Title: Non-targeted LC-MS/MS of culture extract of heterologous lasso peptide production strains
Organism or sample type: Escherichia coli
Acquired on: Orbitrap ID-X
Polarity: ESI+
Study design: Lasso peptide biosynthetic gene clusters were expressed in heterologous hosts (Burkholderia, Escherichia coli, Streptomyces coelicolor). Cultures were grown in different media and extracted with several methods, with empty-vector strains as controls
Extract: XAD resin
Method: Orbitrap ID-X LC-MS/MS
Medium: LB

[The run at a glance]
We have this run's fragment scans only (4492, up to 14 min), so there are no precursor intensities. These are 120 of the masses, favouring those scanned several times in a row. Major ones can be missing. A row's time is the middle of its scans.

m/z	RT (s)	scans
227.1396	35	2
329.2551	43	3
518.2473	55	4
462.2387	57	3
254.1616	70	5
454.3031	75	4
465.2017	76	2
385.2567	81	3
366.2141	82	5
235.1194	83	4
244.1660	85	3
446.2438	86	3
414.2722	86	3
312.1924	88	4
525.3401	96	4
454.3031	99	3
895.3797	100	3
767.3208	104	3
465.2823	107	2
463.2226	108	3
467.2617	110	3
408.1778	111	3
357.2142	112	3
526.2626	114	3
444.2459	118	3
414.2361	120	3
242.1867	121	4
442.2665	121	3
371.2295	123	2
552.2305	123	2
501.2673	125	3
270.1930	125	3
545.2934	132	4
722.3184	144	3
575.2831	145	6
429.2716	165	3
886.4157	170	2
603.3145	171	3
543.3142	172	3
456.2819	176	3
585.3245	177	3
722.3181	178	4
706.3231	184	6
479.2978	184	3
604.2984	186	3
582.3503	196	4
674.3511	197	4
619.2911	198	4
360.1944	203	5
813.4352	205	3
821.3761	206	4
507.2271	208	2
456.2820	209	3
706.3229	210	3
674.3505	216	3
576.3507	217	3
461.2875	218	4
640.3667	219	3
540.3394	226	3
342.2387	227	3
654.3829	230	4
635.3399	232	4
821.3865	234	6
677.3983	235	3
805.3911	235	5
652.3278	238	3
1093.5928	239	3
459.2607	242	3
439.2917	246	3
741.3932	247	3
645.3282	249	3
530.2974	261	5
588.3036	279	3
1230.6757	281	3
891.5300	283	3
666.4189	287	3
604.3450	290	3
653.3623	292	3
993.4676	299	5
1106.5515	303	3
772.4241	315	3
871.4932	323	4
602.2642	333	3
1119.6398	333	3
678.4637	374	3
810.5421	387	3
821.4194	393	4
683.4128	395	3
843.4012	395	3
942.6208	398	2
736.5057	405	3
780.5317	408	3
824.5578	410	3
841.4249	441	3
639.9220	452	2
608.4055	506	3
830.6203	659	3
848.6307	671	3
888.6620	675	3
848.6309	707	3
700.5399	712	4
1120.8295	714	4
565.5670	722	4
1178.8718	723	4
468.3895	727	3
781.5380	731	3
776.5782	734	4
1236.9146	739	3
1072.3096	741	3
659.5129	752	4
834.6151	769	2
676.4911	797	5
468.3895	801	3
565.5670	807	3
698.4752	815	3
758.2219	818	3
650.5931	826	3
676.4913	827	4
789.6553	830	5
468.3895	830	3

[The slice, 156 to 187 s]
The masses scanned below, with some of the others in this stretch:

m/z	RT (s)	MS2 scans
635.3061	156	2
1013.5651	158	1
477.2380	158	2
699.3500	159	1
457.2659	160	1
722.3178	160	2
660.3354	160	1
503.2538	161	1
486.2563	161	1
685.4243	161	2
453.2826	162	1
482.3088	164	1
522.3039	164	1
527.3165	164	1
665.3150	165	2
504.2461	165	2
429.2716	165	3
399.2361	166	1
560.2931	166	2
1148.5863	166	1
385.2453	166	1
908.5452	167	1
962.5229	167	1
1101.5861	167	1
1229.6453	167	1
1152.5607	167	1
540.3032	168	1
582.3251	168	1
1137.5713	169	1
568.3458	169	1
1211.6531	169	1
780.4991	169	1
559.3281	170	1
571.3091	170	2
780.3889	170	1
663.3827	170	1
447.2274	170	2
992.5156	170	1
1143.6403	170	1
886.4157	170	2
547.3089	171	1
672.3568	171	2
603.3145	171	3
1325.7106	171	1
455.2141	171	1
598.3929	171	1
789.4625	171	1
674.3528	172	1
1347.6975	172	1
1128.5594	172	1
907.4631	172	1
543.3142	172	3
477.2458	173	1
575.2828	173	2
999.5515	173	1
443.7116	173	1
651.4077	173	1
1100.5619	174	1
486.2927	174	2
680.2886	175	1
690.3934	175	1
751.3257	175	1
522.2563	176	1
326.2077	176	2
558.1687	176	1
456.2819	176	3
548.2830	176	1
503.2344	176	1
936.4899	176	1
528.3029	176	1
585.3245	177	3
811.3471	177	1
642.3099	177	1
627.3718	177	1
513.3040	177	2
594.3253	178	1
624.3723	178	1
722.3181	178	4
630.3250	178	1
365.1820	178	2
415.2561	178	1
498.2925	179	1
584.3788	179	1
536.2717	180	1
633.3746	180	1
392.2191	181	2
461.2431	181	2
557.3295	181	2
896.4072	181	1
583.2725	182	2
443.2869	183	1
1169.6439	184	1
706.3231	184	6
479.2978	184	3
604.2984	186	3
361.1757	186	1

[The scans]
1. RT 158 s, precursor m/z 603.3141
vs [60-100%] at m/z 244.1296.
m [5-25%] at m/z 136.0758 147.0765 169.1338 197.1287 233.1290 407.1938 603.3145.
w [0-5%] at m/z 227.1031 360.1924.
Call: [M+H]+ of C29H42N6O8; probably CC(C)C(N)C(=O)N1CCCC1C(=O)NC(Cc1ccc(O)cc1)C(=O)N1CCCC1C(=O)NC(CCC(N)=O)C(=O)O or a near isomer. Likely class: Polypeptides.
Fragment ions:
  m/z 136.0758 C8H10NO+
  m/z 147.0765 C5H11N2O3+
  m/z 169.1338 C9H17N2O+
  m/z 197.1287 C10H17N2O2+
  m/z 233.1290 C13H17N2O2+
  m/z 244.1296 C10H18N3O4+
  m/z 360.1924 C19H26N3O4+
  m/z 603.3145 C29H43N6O8+ (precursor)

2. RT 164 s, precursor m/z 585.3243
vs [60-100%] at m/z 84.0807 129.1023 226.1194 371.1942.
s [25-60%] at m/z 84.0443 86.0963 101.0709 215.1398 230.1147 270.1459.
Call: Low-mass fragments fit 129.1023 C6H13N2O+, 101.0709 C4H9N2O+, 86.0963 C5H12N+, 84.0807 C5H10N+, 84.0443 C4H6NO+.

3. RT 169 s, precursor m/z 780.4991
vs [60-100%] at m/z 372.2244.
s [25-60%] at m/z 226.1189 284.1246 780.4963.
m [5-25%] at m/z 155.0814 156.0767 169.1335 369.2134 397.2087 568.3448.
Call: C37H66N9O9+; most likely C37H65N9O9 as [M+H]+. No structure assigned. Likely class: Carboxylic acids and derivatives.
Fragment ions:
  m/z 155.0814 C7H11N2O2+
  m/z 156.0767 C6H10N3O2+
  m/z 169.1335 C9H17N2O+
  m/z 226.1189 C10H16N3O3+
  m/z 568.3448 C26H46N7O7+
  m/z 780.4963 C37H66N9O9+ (precursor)

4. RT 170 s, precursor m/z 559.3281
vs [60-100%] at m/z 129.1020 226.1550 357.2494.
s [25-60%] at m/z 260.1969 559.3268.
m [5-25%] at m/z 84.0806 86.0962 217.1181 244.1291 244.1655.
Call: C25H47N6O6S+; most likely C25H46N6O6S as [M+H]+. No structure assigned. Likely class: Polypeptides.
Fragment ions:
  m/z 84.0806 C5H10N+
  m/z 86.0962 C5H12N+
  m/z 129.1020 C6H13N2O+
  m/z 217.1181 C9H17N2O4+
  m/z 226.1550 C11H20N3O2+
  m/z 244.1291 C10H18N3O4+
  m/z 244.1655 C11H22N3O3+
  m/z 260.1969 C12H26N3O3+
  m/z 357.2494 C17H33N4O4+
  m/z 559.3268 C25H47N6O6S+ (precursor)

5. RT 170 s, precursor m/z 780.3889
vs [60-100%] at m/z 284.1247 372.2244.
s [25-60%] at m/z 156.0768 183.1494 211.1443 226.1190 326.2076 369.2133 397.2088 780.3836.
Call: Low-mass fragments fit 156.0768 C6H10N3O2+.

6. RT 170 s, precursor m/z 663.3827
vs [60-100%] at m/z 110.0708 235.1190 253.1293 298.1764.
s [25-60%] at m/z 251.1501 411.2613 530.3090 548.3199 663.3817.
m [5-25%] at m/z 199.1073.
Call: C31H51N8O8+; most likely C31H50N8O8 as [M+H]+. No structure assigned. Likely class: Polypeptides.
Fragment ions:
  m/z 110.0708 C5H8N3+
  m/z 199.1073 C9H15N2O3+
  m/z 235.1190 C11H15N4O2+
  m/z 251.1501 C12H19N4O2+
  m/z 253.1293 C11H17N4O3+
  m/z 663.3817 C31H51N8O8+ (precursor)

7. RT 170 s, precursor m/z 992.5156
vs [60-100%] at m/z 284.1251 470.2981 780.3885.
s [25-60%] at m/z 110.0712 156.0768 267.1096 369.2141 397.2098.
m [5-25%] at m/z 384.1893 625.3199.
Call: Low-mass fragments fit 156.0768 C6H10N3O2+, 110.0712 C5H8N3+.

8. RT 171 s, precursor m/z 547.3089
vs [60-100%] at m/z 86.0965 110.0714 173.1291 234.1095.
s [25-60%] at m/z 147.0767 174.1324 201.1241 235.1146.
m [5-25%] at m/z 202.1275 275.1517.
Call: C23H43N6O9+; most likely C23H42N6O9 as [M+H]+. No structure assigned. A better scan would help confirm this.
Fragment ions:
  m/z 86.0965 C5H12N+
  m/z 110.0714 C5H8N3+
  m/z 147.0767 C5H11N2O3+
  m/z 173.1291 C8H17N2O2+
  m/z 201.1241 C9H17N2O3+
  m/z 235.1146 C6H15N6O4+
  m/z 275.1517 C16H21NO3+•

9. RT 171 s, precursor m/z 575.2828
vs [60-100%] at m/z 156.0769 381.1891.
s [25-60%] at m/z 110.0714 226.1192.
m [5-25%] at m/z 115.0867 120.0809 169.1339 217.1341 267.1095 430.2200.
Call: [M+H]+ of C27H38N6O8; probably NC(=O)CCC(NC(=O)C1CCCN1C(=O)C1CCCN1C(=O)C(N)Cc1ccccc1)C(=O)NC(CO)C(=O)O or a near isomer. Likely class: Polypeptides. A better scan would help confirm this.
Fragment ions:
  m/z 110.0714 C5H8N3+
  m/z 115.0867 C5H11N2O+
  m/z 120.0809 C8H10N+
  m/z 156.0769 C6H10N3O2+
  m/z 169.1339 C9H17N2O+
  m/z 217.1341 C13H17N2O+
  m/z 226.1192 C10H16N3O3+
  m/z 267.1095 C11H15N4O4+
  m/z 381.1891 C16H25N6O5+
  m/z 430.2200 C19H32N3O8+

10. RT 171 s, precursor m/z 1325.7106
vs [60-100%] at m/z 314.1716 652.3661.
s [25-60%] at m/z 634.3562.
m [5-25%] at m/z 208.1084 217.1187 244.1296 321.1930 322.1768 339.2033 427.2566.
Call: Ion formula C60H98N14NaO18+; adduct and structure open. This ion alone may not settle the call. Much of the strong signal is not assigned to this ion.

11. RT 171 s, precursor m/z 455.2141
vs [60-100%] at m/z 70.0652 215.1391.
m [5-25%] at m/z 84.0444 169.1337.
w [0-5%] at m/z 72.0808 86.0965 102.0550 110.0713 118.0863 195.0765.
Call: Ion formula C20H31N4O8+; adduct and structure open.
Fragment ions:
  m/z 70.0652 C4H8N+
  m/z 72.0808 C4H10N+
  m/z 84.0444 C4H6NO+
  m/z 110.0713 C5H8N3+
  m/z 169.1337 C9H17N2O+
  m/z 215.1391 C10H19N2O3+

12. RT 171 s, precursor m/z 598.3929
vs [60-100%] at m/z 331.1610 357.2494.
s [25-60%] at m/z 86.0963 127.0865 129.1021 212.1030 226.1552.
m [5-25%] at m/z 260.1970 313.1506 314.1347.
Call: C28H52N7O7+; most likely C28H51N7O7 as [M+H]+. No structure assigned.
Fragment ions:
  m/z 86.0963 C5H12N+
  m/z 127.0865 C6H11N2O+
  m/z 129.1021 C6H13N2O+
  m/z 212.1030 C9H14N3O3+
  m/z 226.1552 C11H20N3O2+
  m/z 260.1970 C12H26N3O3+
  m/z 313.1506 C13H21N4O5+
  m/z 331.1610 C13H23N4O6+
  m/z 357.2494 C17H33N4O4+

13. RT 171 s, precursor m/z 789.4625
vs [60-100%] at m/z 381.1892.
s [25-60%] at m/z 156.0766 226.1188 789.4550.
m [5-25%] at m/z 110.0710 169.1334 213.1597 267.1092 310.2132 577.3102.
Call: Low-mass fragments fit 169.1334 C9H17N2O+, 156.0766 C6H10N3O2+, 110.0710 C5H8N3+.

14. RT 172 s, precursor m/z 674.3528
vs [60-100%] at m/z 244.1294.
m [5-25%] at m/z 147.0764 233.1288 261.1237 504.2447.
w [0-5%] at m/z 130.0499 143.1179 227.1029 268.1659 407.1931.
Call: Tentatively CC(N)C(=O)NC(C(=O)N1CCCC1C(=O)NC(Cc1ccc(O)cc1)C(=O)N1CCCC1C(=O)NC(CCC(N)=O)C(=O)O)C(C)C or a related isomer (C32H47N7O9, [M+H]+).
Fragment ions:
  m/z 147.0764 C5H11N2O3+
  m/z 227.1029 C10H15N2O4+
  m/z 233.1288 C13H17N2O2+
  m/z 244.1294 C10H18N3O4+
  m/z 261.1237 C14H17N2O3+
  m/z 504.2447 C24H34N5O7+

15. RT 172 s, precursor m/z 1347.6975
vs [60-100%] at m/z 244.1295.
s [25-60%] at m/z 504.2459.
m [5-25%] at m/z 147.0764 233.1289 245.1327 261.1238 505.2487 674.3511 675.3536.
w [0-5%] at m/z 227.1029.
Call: Appears at about the same time as scan 14, and the two masses fit one molecule, C32H47N7O9, as [M+H]+ there and [2M+H]+ here. The ion is then C64H95N14O18+.
Fragment ions:
  m/z 147.0764 C5H11N2O3+
  m/z 233.1289 C13H17N2O2+
  m/z 261.1238 C14H17N2O3+

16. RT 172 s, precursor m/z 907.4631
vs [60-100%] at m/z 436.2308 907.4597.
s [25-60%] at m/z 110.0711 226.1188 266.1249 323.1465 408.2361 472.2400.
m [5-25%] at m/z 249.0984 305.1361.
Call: C39H63N12O13+; most likely C39H62N12O13 as [M+H]+. No structure assigned. Likely class: Polypeptides.
Fragment ions:
  m/z 110.0711 C5H8N3+
  m/z 226.1188 C10H16N3O3+
  m/z 249.0984 C11H13N4O3+
  m/z 266.1249 C11H16N5O3+
  m/z 305.1361 C13H17N6O3+
  m/z 408.2361 C18H30N7O4+
  m/z 436.2308 C19H30N7O5+
  m/z 907.4597 C39H63N12O13+ (precursor)
Structure candidates for C39H62N12O13 [M+H]+, most likely first:
  CC(C)CC(NC(=O)CNC(=O)C(CCC(N)=O)NC(=O)C(N)Cc1cnc[nH]1)C(=O)N1CCCC1C(=O)NC(CCC(N)=O)C(=O)NC(CCC(=O)O)C(=O)NC(C(=O)O)C(C)C (11%)
  something else (89%)

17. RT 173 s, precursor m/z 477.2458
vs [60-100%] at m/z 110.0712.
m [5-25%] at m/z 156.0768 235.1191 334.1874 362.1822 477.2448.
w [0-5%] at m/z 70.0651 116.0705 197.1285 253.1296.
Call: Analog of Pglu-his-pro (O=C1CCC(C(=O)NC(Cc2cnc[nH]2)C(=O)N2CCCC2C(=O)O)N1); mass difference +113.0841, +C6H11NO. So [M+H]+ of C22H32N6O6. The scaffold is a hypothesis.
Fragment ions:
  m/z 70.0651 C4H8N+
  m/z 110.0712 C5H8N3+
  m/z 116.0705 C5H10NO2+
  m/z 156.0768 C6H10N3O2+
  m/z 197.1285 C10H17N2O2+
  m/z 235.1191 C11H15N4O2+
  m/z 334.1874 C16H24N5O3+
  m/z 362.1822 C17H24N5O4+
  m/z 477.2448 C22H33N6O6+ (precursor)

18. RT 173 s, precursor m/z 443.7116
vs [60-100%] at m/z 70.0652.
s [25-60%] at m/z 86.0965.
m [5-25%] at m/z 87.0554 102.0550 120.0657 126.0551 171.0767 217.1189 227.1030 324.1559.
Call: Low-mass fragments fit 171.0767 C7H11N2O3+, 126.0551 C6H8NO2+, 120.0657 C4H10NO3+, 102.0550 C4H8NO2+, 87.0554 C3H7N2O+, 86.0965 C5H12N+, 70.0652 C4H8N+.

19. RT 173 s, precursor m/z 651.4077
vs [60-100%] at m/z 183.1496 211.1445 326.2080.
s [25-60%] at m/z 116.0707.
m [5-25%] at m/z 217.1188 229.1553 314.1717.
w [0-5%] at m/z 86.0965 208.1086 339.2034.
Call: Tentative composition C32H55N6O8+. This ion alone may not settle the call.
Fragment ions:
  m/z 86.0965 C5H12N+
  m/z 116.0707 C5H10NO2+
  m/z 183.1496 C10H19N2O+
  m/z 211.1445 C11H19N2O2+
  m/z 229.1553 C11H21N2O3+
  m/z 314.1717 C14H24N3O5+
  m/z 326.2080 C16H28N3O4+

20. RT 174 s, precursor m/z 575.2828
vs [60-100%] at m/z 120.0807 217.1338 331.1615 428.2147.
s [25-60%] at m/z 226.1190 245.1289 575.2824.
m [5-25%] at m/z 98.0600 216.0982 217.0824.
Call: [M+H]+ of C27H38N6O8; probably NC(=O)CCC(NC(=O)C1CCCN1C(=O)C1CCCN1C(=O)C(N)Cc1ccccc1)C(=O)NC(CO)C(=O)O or a near isomer. Likely class: Polypeptides.
Fragment ions:
  m/z 98.0600 C5H8NO+
  m/z 120.0807 C8H10N+
  m/z 216.0982 C8H14N3O4+
  m/z 217.1338 C13H17N2O+
  m/z 226.1190 C10H16N3O3+
  m/z 245.1289 C14H17N2O2+
  m/z 331.1615 C13H23N4O6+
  m/z 428.2147 C18H30N5O7+
  m/z 575.2824 C27H39N6O8+ (precursor)

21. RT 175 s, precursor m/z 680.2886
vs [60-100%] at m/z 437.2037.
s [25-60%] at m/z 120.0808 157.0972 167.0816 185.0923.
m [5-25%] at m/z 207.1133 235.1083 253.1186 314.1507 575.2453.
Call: Low-mass fragments fit 167.0816 C8H11N2O2+, 157.0972 C7H13N2O2+, 120.0808 C8H10N+. Ranked ion formulas (unconfirmed): C28H46N3O16+ 0.08.

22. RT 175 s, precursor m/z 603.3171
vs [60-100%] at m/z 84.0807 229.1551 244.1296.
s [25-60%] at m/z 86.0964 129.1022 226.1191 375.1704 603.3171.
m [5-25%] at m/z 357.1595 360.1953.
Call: Tentatively CC(C)C(N)C(=O)N1CCCC1C(=O)NC(Cc1ccc(O)cc1)C(=O)N1CCCC1C(=O)NC(CCC(N)=O)C(=O)O or a related isomer (C29H42N6O8, [M+H]+). A better scan would help confirm this.
Fragment ions:
  m/z 84.0807 C5H10N+
  m/z 86.0964 C5H12N+
  m/z 129.1022 C6H13N2O+
  m/z 226.1191 C10H16N3O3+
  m/z 229.1551 C11H21N2O3+
  m/z 244.1296 C10H18N3O4+
  m/z 360.1953 C24H26NO2+
  m/z 603.3171 C29H43N6O8+ (precursor)

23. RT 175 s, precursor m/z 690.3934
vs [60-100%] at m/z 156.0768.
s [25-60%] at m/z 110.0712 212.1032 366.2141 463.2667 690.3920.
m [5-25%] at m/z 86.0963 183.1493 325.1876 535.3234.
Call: C32H52N9O8+; most likely C32H51N9O8 as [M+H]+. No structure assigned. Likely class: Polypeptides.
Fragment ions:
  m/z 86.0963 C5H12N+
  m/z 110.0712 C5H8N3+
  m/z 156.0768 C6H10N3O2+
  m/z 183.1493 C10H19N2O+
  m/z 212.1032 C9H14N3O3+
  m/z 463.2667 C22H35N6O5+
  m/z 535.3234 C26H43N6O6+
  m/z 690.3920 C32H52N9O8+ (precursor)

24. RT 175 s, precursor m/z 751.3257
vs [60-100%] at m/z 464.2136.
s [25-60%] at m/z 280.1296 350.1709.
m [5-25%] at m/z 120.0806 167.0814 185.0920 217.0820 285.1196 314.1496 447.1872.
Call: Low-mass fragments fit 167.0814 C8H11N2O2+, 120.0806 C8H10N+. Ranked ion formulas (unconfirmed): C31H51N4O17+ 0.32.

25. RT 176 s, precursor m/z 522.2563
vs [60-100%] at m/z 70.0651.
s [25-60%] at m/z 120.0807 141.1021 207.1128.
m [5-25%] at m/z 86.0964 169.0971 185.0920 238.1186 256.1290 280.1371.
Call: C24H36N5O8+; most likely C24H35N5O8 as [M+H]+. No structure assigned. Likely class: Polypeptides.
Fragment ions:
  m/z 70.0651 C4H8N+
  m/z 86.0964 C5H12N+
  m/z 120.0807 C8H10N+
  m/z 141.1021 C7H13N2O+
  m/z 169.0971 C8H13N2O2+
  m/z 185.0920 C8H13N2O3+
  m/z 207.1128 C11H15N2O2+
  m/z 238.1186 C11H16N3O3+
  m/z 256.1290 C11H18N3O4+

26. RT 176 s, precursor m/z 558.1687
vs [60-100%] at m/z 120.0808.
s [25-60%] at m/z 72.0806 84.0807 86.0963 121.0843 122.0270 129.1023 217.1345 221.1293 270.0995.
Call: C22H32N5O8S2+; most likely C22H31N5O8S2 as [M+H]+. No structure assigned. A better scan would help confirm this.
Fragment ions:
  m/z 72.0806 C4H10N+
  m/z 84.0807 C5H10N+
  m/z 86.0963 C5H12N+
  m/z 120.0808 C8H10N+
  m/z 122.0270 C3H8NO2S+
  m/z 129.1023 C6H13N2O+
  m/z 217.1345 C13H17N2O+
  m/z 221.1293 C12H17N2O2+

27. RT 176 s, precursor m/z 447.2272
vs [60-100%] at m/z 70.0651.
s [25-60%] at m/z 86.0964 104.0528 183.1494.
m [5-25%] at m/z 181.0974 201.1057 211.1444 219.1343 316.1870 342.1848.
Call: C19H35N4O6S+; most likely C19H34N4O6S as [M+H]+. No structure assigned.
Fragment ions:
  m/z 70.0651 C4H8N+
  m/z 86.0964 C5H12N+
  m/z 104.0528 C4H10NS+
  m/z 181.0974 C9H13N2O2+
  m/z 183.1494 C10H19N2O+
  m/z 201.1057 C9H17N2OS+
  m/z 211.1444 C11H19N2O2+
  m/z 219.1343 C9H19N2O4+
  m/z 316.1870 C14H26N3O5+
  m/z 342.1848 C16H28N3O3S+
Structure candidates for C19H34N4O6S [M+H]+, most likely first:
  CCC(C)C(NC(=O)C1CCCN1C(=O)C(N)CCSC)C(=O)NC(CO)C(=O)O (in silico) (8%)
  CSCCC(N)C(=O)N1CCCC1C(=O)NC(CC(C)C)C(=O)NC(CO)C(=O)O (in silico) (6%)
  something else (86%)

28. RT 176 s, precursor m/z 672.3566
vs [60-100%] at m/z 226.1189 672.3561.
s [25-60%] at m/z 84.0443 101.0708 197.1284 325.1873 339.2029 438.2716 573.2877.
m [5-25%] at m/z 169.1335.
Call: Tentative composition C29H50N7O11+.
Fragment ions:
  m/z 84.0443 C4H6NO+
  m/z 101.0708 C4H9N2O+
  m/z 169.1335 C9H17N2O+
  m/z 197.1284 C10H17N2O2+
  m/z 226.1189 C10H16N3O3+
  m/z 325.1873 C15H25N4O4+
  m/z 339.2029 C16H27N4O4+
  m/z 438.2716 C21H36N5O5+
  m/z 573.2877 C24H41N6O10+ loss of C5H9NO
  m/z 672.3561 C29H50N7O11+ (precursor)

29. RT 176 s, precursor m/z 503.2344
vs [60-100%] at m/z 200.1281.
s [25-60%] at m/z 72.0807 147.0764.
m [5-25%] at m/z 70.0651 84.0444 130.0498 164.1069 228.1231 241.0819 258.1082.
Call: Low-mass fragments fit 164.1069 C10H14NO+, 147.0764 C5H11N2O3+, 130.0498 C5H8NO3+, 84.0444 C4H6NO+, 72.0807 C4H10N+, 70.0651 C4H8N+.

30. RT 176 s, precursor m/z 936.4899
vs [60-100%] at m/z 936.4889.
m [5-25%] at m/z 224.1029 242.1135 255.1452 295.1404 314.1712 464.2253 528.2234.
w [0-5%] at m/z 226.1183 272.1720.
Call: Unassigned.

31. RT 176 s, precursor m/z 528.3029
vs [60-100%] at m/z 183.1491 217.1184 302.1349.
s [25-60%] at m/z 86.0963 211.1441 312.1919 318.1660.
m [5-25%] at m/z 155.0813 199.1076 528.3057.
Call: C24H42N5O8+; most likely C24H41N5O8 as [M+H]+. No structure assigned. Likely class: Polypeptides.
Fragment ions:
  m/z 86.0963 C5H12N+
  m/z 155.0813 C7H11N2O2+
  m/z 183.1491 C10H19N2O+
  m/z 199.1076 C9H15N2O3+
  m/z 211.1441 C11H19N2O2+
  m/z 217.1184 C9H17N2O4+
  m/z 302.1349 C12H20N3O6+
  m/z 312.1919 C15H26N3O4+
  m/z 318.1660 C13H24N3O6+
  m/z 528.3057 C24H42N5O8+ (precursor)
Structure candidates for C24H41N5O8 [M+H]+, most likely first:
  CC(C)CC(NC(=O)C1CCCN1)C(=O)NC(C(=O)N1CCCC1C(=O)NC(C(=O)O)C(C)O)C(C)O (in silico) (13%)
  CCC(C)C(NC(=O)C1CCCN1)C(=O)NC(C(=O)N1CCCC1C(=O)NC(C(=O)O)C(C)O)C(C)O (in silico) (5%)
  something else (82%)

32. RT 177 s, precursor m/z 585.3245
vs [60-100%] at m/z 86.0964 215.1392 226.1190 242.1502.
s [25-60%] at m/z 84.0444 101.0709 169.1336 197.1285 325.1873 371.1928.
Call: C26H45N6O9+; most likely C26H44N6O9 as [M+H]+. No structure assigned. A better scan would help confirm this.
Fragment ions:
  m/z 84.0444 C4H6NO+
  m/z 86.0964 C5H12N+
  m/z 101.0709 C4H9N2O+
  m/z 169.1336 C9H17N2O+
  m/z 197.1285 C10H17N2O2+
  m/z 215.1392 C10H19N2O3+
  m/z 226.1190 C10H16N3O3+
  m/z 242.1502 C11H20N3O3+
  m/z 325.1873 C15H25N4O4+
  m/z 371.1928 C16H27N4O6+
Structure candidates for C26H44N6O9 [M+H]+, most likely first:
  CC(C)CC(N)C(=O)N1CCCC1C(=O)NC(CCC(N)=O)C(=O)NC(CCC(=O)O)C(=O)NC(C(=O)O)C(C)C (in silico) (9%)
  CCC(C)C(N)C(=O)N1CCCC1C(=O)NC(CCC(N)=O)C(=O)NC(CCC(=O)O)C(=O)NC(C(=O)O)C(C)C (in silico) (5%)
  something else (86%)

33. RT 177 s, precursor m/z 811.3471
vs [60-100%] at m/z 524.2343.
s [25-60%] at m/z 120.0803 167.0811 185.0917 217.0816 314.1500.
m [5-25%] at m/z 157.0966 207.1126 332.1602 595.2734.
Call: Low-mass fragments fit 120.0803 C8H10N+.

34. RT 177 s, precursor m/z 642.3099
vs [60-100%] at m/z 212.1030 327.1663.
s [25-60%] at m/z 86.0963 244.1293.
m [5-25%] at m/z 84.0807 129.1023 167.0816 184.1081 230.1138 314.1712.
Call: C27H44N7O11+; most likely C27H43N7O11 as [M+H]+. No structure assigned. Likely class: Polypeptides.
Fragment ions:
  m/z 84.0807 C5H10N+
  m/z 86.0963 C5H12N+
  m/z 129.1023 C6H13N2O+
  m/z 167.0816 C8H11N2O2+
  m/z 184.1081 C8H14N3O2+
  m/z 212.1030 C9H14N3O3+
  m/z 230.1138 C9H16N3O4+
  m/z 244.1293 C10H18N3O4+

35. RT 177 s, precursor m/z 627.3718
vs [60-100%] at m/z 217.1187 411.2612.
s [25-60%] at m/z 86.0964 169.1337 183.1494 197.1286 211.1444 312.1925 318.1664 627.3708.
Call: Tentatively CCC(C)C(NC(=O)C1CCCN1C(=O)C(N)C(C)C)C(=O)NC(C(=O)N1CCCC1C(=O)NC(C(=O)O)C(C)O)C(C)O or a related isomer (C29H50N6O9, [M+H]+). Likely class: Polypeptides.
Fragment ions:
  m/z 86.0964 C5H12N+
  m/z 169.1337 C9H17N2O+
  m/z 183.1494 C10H19N2O+
  m/z 197.1286 C10H17N2O2+
  m/z 211.1444 C11H19N2O2+
  m/z 312.1925 C15H26N3O4+
  m/z 318.1664 C13H24N3O6+
  m/z 411.2612 C20H35N4O5+
  m/z 627.3708 C29H51N6O9+ (precursor)
Structure candidates for C29H50N6O9 [M+H]+, most likely first:
  CCC(C)C(NC(=O)C1CCCN1C(=O)C(N)C(C)C)C(=O)NC(C(=O)N1CCCC1C(=O)NC(C(=O)O)C(C)O)C(C)O (26%)
  CC(C)CC(NC(=O)C1CCCN1C(=O)C(N)C(C)C)C(=O)NC(C(=O)N1CCCC1C(=O)NC(C(=O)O)C(C)O)C(C)O (in silico) (6%)
  something else (68%)

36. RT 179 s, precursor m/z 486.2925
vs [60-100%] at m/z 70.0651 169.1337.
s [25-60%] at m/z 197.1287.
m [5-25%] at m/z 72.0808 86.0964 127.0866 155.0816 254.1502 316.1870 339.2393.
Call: C22H40N5O7+; most likely C22H39N5O7 as [M+H]+. No structure assigned. Likely class: Polypeptides.
Fragment ions:
  m/z 70.0651 C4H8N+
  m/z 72.0808 C4H10N+
  m/z 86.0964 C5H12N+
  m/z 127.0866 C6H11N2O+
  m/z 155.0816 C7H11N2O2+
  m/z 169.1337 C9H17N2O+
  m/z 197.1287 C10H17N2O2+
  m/z 254.1502 C12H20N3O3+
  m/z 316.1870 C14H26N3O5+
  m/z 339.2393 C17H31N4O3+

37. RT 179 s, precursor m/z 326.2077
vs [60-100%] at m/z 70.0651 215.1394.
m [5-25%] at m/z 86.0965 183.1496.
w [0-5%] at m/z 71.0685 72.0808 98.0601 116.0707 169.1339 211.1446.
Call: C16H28N3O4+; most likely C16H27N3O4 as [M+H]+. No structure assigned.
Fragment ions:
  m/z 70.0651 C4H8N+
  m/z 86.0965 C5H12N+
  m/z 183.1496 C10H19N2O+
  m/z 215.1394 C10H19N2O3+
Structure candidates for C16H27N3O4 [M+H]+, most likely first:
  Pro-Ile-Pro, CCC(C)C(NC(=O)C1CCCN1)C(=O)N1CCCC1C(=O)O (15%)
  Ile-Pro-Pro, CCC(C)C(N)C(=O)N1CCCC1C(=O)N1CCCC1C(=O)O (8%)
  Pro-Leu-Pro, CC(C)CC(NC(=O)C1CCCN1)C(=O)N1CCCC1C(=O)O (7%)
  something else (70%)

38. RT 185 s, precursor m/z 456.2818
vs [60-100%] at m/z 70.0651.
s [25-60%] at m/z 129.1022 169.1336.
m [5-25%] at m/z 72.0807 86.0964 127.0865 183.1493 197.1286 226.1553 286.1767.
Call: C21H38N5O6+; most likely C21H37N5O6 as [M+H]+. No structure assigned. Likely class: Polypeptides.
Fragment ions:
  m/z 70.0651 C4H8N+
  m/z 72.0807 C4H10N+
  m/z 86.0964 C5H12N+
  m/z 127.0865 C6H11N2O+
  m/z 129.1022 C6H13N2O+
  m/z 169.1336 C9H17N2O+
  m/z 183.1493 C10H19N2O+
  m/z 197.1286 C10H17N2O2+
  m/z 226.1553 C11H20N3O2+
  m/z 286.1767 C13H24N3O4+

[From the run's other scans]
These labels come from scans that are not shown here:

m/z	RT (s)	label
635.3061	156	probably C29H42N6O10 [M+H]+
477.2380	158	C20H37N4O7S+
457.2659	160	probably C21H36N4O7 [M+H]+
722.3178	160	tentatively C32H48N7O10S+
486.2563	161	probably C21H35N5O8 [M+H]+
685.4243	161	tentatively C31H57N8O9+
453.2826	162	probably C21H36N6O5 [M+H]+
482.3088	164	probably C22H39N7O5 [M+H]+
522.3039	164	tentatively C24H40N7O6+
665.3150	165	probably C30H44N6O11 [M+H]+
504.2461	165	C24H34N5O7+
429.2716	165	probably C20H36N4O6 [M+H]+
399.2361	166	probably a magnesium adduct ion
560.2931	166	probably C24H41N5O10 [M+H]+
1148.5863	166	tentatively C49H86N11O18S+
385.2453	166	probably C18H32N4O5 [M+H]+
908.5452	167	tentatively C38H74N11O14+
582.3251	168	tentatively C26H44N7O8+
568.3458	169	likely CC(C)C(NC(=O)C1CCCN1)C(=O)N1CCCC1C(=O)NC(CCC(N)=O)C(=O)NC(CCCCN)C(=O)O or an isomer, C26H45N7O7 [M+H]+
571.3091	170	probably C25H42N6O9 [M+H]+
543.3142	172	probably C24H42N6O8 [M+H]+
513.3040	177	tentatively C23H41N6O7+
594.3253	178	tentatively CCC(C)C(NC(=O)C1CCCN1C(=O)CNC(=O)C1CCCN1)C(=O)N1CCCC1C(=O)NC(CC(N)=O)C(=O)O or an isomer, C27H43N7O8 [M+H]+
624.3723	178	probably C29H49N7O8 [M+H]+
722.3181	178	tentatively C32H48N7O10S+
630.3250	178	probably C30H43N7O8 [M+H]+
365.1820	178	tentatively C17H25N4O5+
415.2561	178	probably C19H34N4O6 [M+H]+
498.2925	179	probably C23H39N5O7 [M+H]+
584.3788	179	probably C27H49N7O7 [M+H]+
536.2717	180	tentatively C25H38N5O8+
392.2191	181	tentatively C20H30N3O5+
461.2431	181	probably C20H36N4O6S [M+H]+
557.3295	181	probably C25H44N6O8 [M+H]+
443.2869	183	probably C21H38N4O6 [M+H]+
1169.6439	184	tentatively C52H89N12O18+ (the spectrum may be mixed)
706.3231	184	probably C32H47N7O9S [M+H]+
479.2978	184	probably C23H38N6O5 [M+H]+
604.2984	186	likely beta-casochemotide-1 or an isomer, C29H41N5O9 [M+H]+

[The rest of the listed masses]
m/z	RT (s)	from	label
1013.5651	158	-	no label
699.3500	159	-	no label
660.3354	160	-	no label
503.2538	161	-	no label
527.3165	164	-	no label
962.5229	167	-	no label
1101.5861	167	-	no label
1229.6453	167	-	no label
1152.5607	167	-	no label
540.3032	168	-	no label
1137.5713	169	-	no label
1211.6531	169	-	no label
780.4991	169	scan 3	probably C37H65N9O9 [M+H]+
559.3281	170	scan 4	probably C25H46N6O6S [M+H]+
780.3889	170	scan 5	no label
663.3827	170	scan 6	probably C31H50N8O8 [M+H]+
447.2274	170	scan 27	probably C19H34N4O6S [M+H]+
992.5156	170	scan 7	no label
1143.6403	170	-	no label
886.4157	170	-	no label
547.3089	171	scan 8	probably C23H42N6O9 [M+H]+
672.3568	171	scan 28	tentatively C29H50N7O11+
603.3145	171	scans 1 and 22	likely CC(C)C(N)C(=O)N1CCCC1C(=O)NC(Cc1ccc(O)cc1)C(=O)N1CCCC1C(=O)NC(CCC(N)=O)C(=O)O or an isomer, C29H42N6O8 [M+H]+
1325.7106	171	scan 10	probably C60H98N14NaO18+ (the spectrum may be mixed)
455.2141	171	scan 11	C20H31N4O8+
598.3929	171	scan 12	probably C28H51N7O7 [M+H]+
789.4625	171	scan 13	no label
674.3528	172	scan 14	tentatively CC(N)C(=O)NC(C(=O)N1CCCC1C(=O)NC(Cc1ccc(O)cc1)C(=O)N1CCCC1C(=O)NC(CCC(N)=O)C(=O)O)C(C)C or an isomer, C32H47N7O9 [M+H]+
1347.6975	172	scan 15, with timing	probably [2M+H]+ of the molecule that gives 674.3528 (C32H47N7O9)
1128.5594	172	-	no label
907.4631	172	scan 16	probably C39H62N12O13 [M+H]+
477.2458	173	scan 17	probably C22H32N6O6 [M+H]+
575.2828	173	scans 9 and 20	likely NC(=O)CCC(NC(=O)C1CCCN1C(=O)C1CCCN1C(=O)C(N)Cc1ccccc1)C(=O)NC(CO)C(=O)O or an isomer, C27H38N6O8 [M+H]+
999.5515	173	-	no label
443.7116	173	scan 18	no label
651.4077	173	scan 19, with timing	probably [2M+H]+ of the molecule that gives 326.2077 (C16H27N3O4)
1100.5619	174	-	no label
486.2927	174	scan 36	probably C22H39N5O7 [M+H]+
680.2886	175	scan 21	no label
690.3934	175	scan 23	probably C32H51N9O8 [M+H]+
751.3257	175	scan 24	no label
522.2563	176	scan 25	probably C24H35N5O8 [M+H]+
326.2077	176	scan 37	probably C16H27N3O4 [M+H]+
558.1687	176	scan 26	probably C22H31N5O8S2 [M+H]+
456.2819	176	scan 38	probably C21H37N5O6 [M+H]+
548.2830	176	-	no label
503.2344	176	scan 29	no label
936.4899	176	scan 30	no label
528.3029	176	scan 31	probably C24H41N5O8 [M+H]+
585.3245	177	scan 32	probably C26H44N6O9 [M+H]+
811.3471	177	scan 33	no label
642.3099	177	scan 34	probably C27H43N7O11 [M+H]+
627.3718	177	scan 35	tentatively CCC(C)C(NC(=O)C1CCCN1C(=O)C(N)C(C)C)C(=O)NC(C(=O)N1CCCC1C(=O)NC(C(=O)O)C(C)O)C(C)O or an isomer, C29H50N6O9 [M+H]+
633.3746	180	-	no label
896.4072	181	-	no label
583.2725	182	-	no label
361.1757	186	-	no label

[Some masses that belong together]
- At 172 s, 2 masses probably come from one molecule, tentatively CC(N)C(=O)NC(C(=O)N1CCCC1C(=O)NC(Cc1ccc(O)cc1)C(=O)N1CCCC1C(=O)NC(CCC(N)=O)C(=O)O)C(C)C or an isomer (C32H47N7O9): 674.3528 [M+H]+ and 1347.6975 [2M+H]+.
- At 176 s, 2 masses probably come from one molecule, C16H27N3O4: 326.2077 [M+H]+ and 651.4077 [2M+H]+.